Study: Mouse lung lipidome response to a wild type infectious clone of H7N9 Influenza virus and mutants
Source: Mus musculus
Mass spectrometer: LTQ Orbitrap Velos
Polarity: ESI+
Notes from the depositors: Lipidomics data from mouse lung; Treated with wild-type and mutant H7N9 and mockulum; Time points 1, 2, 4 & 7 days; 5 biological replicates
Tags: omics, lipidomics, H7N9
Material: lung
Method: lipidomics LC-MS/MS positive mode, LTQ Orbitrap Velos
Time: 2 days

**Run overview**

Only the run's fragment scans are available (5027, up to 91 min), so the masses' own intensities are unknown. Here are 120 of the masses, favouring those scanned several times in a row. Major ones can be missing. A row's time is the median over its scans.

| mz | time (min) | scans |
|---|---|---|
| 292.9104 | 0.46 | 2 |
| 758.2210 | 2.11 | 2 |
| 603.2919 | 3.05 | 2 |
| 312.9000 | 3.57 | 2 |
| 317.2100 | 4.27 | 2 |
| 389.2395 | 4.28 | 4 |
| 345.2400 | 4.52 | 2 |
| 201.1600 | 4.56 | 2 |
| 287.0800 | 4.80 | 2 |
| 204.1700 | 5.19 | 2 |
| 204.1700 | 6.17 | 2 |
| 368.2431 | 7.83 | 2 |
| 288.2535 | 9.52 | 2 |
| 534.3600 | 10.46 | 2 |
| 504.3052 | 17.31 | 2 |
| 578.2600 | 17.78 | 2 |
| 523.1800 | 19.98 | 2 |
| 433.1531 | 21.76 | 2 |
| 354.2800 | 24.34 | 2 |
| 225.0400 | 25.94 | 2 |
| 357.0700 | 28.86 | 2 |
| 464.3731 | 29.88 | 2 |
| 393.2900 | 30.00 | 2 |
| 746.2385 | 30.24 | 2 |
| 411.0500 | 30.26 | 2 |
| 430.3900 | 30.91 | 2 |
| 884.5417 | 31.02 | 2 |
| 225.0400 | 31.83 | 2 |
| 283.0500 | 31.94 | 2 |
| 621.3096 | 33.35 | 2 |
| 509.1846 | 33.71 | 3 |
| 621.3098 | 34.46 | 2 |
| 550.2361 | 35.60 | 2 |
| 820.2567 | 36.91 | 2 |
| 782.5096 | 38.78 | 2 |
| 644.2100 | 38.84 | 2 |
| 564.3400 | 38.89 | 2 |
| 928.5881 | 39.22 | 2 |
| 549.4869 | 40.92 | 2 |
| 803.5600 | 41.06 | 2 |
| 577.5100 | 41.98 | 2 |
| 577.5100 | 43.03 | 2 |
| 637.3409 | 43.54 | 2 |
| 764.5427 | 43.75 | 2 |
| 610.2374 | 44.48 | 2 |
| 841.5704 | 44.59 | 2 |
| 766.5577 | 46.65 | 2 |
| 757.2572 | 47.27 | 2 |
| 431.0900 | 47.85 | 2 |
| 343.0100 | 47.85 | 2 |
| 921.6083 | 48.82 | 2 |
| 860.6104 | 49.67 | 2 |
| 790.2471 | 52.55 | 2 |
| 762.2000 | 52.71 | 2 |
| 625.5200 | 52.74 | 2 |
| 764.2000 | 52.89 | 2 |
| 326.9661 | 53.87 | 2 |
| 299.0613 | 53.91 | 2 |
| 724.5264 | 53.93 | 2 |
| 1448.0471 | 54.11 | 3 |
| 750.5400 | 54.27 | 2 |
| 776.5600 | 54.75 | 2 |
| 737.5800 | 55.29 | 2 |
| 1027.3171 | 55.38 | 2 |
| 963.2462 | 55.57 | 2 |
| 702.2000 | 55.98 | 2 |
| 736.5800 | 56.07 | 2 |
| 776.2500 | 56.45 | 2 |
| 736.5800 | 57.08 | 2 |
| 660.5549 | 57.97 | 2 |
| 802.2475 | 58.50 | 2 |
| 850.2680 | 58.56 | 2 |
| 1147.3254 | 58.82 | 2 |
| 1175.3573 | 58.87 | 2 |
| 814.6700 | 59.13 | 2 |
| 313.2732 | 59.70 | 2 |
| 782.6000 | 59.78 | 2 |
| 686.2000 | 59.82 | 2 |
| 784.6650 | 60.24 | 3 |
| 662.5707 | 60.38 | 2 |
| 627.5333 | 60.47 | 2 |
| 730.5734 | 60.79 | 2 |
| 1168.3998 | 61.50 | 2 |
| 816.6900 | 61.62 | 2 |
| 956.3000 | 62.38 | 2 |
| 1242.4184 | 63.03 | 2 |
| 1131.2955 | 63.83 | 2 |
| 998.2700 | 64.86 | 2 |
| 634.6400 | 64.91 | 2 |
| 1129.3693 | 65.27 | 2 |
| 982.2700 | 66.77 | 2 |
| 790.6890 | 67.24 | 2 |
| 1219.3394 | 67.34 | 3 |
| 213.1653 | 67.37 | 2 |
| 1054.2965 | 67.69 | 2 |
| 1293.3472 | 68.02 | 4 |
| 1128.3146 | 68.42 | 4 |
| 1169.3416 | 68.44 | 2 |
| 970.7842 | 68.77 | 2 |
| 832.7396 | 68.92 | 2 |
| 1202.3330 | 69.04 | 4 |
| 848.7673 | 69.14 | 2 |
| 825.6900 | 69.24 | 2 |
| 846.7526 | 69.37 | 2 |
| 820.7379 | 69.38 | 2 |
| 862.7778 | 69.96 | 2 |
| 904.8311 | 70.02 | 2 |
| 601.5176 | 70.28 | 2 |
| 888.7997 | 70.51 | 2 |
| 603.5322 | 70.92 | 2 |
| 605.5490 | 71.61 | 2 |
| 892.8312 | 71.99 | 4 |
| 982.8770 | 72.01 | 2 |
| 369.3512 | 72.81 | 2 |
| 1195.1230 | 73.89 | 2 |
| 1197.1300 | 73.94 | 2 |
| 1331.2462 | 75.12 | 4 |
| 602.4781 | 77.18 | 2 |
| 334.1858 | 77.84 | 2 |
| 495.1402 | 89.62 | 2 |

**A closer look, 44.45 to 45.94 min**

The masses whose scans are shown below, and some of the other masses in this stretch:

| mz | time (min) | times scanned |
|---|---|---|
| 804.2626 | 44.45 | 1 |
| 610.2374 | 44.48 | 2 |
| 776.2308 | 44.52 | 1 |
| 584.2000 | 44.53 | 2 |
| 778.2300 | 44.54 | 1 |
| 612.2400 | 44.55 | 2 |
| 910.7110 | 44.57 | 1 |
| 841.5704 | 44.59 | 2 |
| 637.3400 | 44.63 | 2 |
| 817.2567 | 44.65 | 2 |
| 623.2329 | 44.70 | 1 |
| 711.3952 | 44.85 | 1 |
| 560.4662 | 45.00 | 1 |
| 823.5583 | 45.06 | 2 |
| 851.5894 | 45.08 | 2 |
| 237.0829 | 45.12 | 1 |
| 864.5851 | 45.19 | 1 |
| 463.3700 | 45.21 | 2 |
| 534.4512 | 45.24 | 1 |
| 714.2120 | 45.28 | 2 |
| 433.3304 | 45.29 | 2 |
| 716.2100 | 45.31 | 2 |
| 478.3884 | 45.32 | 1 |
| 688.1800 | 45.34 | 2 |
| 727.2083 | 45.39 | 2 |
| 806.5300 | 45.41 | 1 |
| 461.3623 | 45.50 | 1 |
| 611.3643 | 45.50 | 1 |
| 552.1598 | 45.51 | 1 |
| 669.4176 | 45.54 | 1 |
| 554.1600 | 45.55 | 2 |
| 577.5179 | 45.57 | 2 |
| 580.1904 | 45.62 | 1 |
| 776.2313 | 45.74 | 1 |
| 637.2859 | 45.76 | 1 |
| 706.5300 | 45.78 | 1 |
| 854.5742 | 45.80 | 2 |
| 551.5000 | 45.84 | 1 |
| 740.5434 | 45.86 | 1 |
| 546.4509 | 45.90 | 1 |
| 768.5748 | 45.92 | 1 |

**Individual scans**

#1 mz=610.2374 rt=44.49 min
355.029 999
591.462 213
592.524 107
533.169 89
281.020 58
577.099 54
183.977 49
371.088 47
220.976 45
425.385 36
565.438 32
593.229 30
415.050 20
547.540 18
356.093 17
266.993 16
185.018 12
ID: Likely siloxane background ion. This scan alone may not settle the call. Confidence 0.93.

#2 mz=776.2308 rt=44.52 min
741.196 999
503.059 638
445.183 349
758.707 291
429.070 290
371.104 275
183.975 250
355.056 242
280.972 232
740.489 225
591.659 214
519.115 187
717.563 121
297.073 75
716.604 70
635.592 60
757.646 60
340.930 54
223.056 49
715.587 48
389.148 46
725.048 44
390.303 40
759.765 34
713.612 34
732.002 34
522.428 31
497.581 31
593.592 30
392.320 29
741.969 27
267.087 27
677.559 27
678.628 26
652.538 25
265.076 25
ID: Likely siloxane background ion. This scan alone may not settle the call. Confidence 0.93.

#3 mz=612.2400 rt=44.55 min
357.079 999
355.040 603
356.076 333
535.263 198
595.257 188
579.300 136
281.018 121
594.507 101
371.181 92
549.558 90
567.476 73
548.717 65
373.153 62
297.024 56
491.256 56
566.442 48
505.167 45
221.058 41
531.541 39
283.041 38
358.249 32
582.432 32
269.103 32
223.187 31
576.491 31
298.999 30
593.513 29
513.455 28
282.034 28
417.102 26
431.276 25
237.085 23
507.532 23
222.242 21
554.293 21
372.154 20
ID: Likely siloxane background ion. This scan alone may not settle the call. Confidence 0.93.

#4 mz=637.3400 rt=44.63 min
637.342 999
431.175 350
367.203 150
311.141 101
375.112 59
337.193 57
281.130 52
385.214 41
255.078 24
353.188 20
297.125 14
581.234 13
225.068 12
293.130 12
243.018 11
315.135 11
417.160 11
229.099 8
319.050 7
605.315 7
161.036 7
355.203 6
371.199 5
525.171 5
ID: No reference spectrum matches. Formula candidates: C34H55O7P2+ 0.57. Top candidate: [M+H]+ of C34H54O7P2. If C34H55O7P2+: fragments: 431.175 C20H33O6P2+, 375.112 C16H25O6P2+, 367.203 C20H32O4P+, 353.188 C19H30O4P+, 337.193 C19H30O3P+, 311.141 C16H24O4P+, 281.130 C15H22O3P+, 255.078 C12H16O4P+.

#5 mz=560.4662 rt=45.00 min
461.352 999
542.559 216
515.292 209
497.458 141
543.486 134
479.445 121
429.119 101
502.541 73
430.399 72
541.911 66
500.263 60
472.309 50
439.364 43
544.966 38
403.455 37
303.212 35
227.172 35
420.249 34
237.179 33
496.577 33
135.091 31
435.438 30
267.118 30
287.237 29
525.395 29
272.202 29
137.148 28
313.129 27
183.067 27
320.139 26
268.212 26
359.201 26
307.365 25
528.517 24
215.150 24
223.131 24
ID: Ion formula probably C35H62NO4+. Confidence 0.52.
Peaks: 479.445 C31H59O3+ (loss of C4H3NO); 461.352 C28H47NO4+•

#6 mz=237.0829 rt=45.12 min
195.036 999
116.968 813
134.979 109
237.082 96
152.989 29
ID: Likely inorganic or metal-containing ion. Confidence 0.93.

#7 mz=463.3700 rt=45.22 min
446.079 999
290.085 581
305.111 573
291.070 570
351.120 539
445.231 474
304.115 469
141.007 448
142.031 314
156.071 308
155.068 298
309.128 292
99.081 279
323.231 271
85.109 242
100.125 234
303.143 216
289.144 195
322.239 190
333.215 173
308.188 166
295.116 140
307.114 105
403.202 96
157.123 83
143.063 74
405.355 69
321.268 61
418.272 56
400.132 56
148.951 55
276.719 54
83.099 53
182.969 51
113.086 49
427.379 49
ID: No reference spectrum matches. No confident formula. By mass alone: 157.123 C9H17O2+, 99.081 C6H11O+.

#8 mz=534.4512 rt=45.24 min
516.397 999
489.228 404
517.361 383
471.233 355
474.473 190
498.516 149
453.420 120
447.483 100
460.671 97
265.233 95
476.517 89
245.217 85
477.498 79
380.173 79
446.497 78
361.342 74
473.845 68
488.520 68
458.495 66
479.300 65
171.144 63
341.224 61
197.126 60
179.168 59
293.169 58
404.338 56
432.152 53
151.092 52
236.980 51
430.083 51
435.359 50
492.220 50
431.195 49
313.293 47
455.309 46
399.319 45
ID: Ion formula probably C33H60NO4+. Much of the strong signal is not assigned to this ion.

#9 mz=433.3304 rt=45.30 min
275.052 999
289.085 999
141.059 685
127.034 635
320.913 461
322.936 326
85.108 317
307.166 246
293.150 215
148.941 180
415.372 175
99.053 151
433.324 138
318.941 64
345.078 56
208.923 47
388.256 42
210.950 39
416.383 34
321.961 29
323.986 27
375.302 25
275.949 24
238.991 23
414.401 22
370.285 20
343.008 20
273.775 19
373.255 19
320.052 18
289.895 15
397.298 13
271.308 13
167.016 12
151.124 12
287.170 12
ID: Ion formula probably C27H45O4+. This scan alone may not settle the call. Much of the strong signal is not assigned to this ion.

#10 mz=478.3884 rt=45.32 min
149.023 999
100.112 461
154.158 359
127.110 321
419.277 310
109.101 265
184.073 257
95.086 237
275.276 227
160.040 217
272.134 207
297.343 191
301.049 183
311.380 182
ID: Ion formula probably C29H52NO4+. Confidence 0.77.
Peaks: 160.040 C9H6NO2+; 154.158 C10H20N+; 149.023 C8H5O3+; 109.101 C8H13+; 100.112 C6H14N+; 95.086 C7H11+

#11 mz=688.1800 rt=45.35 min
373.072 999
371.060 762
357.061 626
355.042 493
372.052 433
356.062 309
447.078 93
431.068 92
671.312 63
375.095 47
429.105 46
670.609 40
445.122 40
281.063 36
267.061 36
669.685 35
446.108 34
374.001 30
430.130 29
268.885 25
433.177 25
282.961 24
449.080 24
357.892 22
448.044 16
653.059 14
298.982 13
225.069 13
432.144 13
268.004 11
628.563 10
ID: Likely siloxane background ion. This scan alone may not settle the call. Confidence 0.93.

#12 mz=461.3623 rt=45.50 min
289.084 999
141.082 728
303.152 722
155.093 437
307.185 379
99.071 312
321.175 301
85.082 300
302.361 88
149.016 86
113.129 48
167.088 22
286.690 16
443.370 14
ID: Ion formula probably C29H49O4+. Another ion of the same compound would help confirm this. Much of the strong signal is not assigned to this ion.

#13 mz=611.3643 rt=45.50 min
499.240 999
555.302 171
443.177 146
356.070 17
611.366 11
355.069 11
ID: Ion formula probably C40H52O3P+. Confidence 0.66. Class: Benzene and substituted derivatives.
Ranked candidates for C40H51O3P [M+H]+: 0.10 CC(C)(C)c1ccc(OP(Oc2ccc(-c3ccccc3)cc2)Oc2ccc(C(C)(C)C)cc2C(C)(C)C)c(C(C)(C)C)c1 (in silico); 0.90 none of these
Peaks: 611.366 precursor; 555.302 C36H44O3P+ (loss of C4H8); 499.240 C32H36O3P+; 443.177 C28H28O3P+

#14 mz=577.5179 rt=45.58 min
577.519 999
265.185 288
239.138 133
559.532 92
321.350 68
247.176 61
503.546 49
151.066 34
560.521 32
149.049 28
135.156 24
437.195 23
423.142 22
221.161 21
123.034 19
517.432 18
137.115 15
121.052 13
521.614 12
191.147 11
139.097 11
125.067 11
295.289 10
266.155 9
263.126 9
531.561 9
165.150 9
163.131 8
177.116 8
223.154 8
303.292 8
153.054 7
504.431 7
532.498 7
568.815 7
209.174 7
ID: Ion formula C37H69O4+; adduct and structure open. This scan alone may not settle the call.

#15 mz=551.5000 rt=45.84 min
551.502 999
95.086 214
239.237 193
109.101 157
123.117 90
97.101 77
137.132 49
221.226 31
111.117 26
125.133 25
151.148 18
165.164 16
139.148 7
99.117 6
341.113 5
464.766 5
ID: Ion formula C35H67O4+; adduct and structure open. Confidence 1.00. Class: Glycerolipids.
Peaks: 551.502 precursor; 239.237 C16H31O+; 221.226 C16H29+; 165.164 C12H21+; 151.148 C11H19+; 137.132 C10H17+; 125.133 C9H17+; 123.117 C9H15+; 111.117 C8H15+; 109.101 C8H13+; 97.101 C7H13+; 95.086 C7H11+

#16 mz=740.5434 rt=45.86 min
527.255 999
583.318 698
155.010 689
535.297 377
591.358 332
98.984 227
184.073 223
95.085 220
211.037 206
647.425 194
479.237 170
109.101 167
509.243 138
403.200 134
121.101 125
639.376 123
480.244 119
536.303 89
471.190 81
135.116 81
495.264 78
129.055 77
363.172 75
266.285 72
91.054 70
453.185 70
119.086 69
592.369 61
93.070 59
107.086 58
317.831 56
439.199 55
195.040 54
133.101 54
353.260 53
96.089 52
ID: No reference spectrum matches. No confident formula. By mass alone: 133.101 C10H13+, 129.055 C6H9O3+, 121.101 C9H13+, 119.086 C9H11+, 109.101 C8H13+, 107.086 C8H11+, 95.085 C7H11+, 93.070 C7H9+, 91.054 C7H7+.

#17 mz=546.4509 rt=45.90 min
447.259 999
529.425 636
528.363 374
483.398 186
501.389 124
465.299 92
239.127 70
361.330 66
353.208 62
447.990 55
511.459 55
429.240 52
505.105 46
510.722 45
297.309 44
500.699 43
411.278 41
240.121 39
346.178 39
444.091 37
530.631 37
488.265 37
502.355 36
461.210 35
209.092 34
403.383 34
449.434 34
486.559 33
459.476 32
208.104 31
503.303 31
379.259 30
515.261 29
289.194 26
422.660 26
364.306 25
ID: Ion formula probably C34H60NO4+. Much of the strong signal is not assigned to this ion.

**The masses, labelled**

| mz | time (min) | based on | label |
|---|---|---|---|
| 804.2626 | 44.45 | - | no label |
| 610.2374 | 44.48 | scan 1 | probably a siloxane background ion |
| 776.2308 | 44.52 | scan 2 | probably a siloxane background ion |
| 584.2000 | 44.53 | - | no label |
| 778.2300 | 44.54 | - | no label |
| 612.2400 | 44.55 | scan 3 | probably a siloxane background ion |
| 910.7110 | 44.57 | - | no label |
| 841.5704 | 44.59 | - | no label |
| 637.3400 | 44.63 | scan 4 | no label |
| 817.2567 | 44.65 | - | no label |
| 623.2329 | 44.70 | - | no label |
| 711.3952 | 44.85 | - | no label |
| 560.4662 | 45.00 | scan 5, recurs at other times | tentatively C35H62NO4+ (perhaps background, or a peak's tail) |
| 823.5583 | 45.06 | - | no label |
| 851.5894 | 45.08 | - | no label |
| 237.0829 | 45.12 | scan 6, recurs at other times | probably an inorganic or metal-containing ion (perhaps background, or a peak's tail) |
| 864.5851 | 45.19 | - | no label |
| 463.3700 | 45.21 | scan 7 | no label |
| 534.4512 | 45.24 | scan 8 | tentatively C33H60NO4+ (the spectrum may be mixed) |
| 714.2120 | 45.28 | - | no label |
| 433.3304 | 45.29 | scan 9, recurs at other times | tentatively C27H45O4+ (the spectrum may be mixed) (perhaps background, or a peak's tail) |
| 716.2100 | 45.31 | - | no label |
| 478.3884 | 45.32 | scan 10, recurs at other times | tentatively C29H52NO4+ (perhaps background, or a peak's tail) |
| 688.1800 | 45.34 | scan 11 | probably a siloxane background ion |
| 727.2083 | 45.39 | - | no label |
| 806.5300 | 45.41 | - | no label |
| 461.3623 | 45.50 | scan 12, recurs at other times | tentatively C29H49O4+ (the spectrum may be mixed) (perhaps background, or a peak's tail) |
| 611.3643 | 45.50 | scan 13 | tentatively C40H52O3P+ |
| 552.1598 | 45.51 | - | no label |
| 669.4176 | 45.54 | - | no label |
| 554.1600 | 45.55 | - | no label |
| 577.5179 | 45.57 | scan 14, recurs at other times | probably C37H69O4+ (perhaps background, or a peak's tail) |
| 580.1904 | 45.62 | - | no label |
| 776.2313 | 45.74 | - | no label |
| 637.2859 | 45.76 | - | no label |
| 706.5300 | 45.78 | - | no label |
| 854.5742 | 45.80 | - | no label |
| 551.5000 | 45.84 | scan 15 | C35H67O4+ |
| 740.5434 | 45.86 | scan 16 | no label |
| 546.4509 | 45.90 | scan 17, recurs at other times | tentatively C34H60NO4+ (the spectrum may be mixed) (perhaps background, or a peak's tail) |
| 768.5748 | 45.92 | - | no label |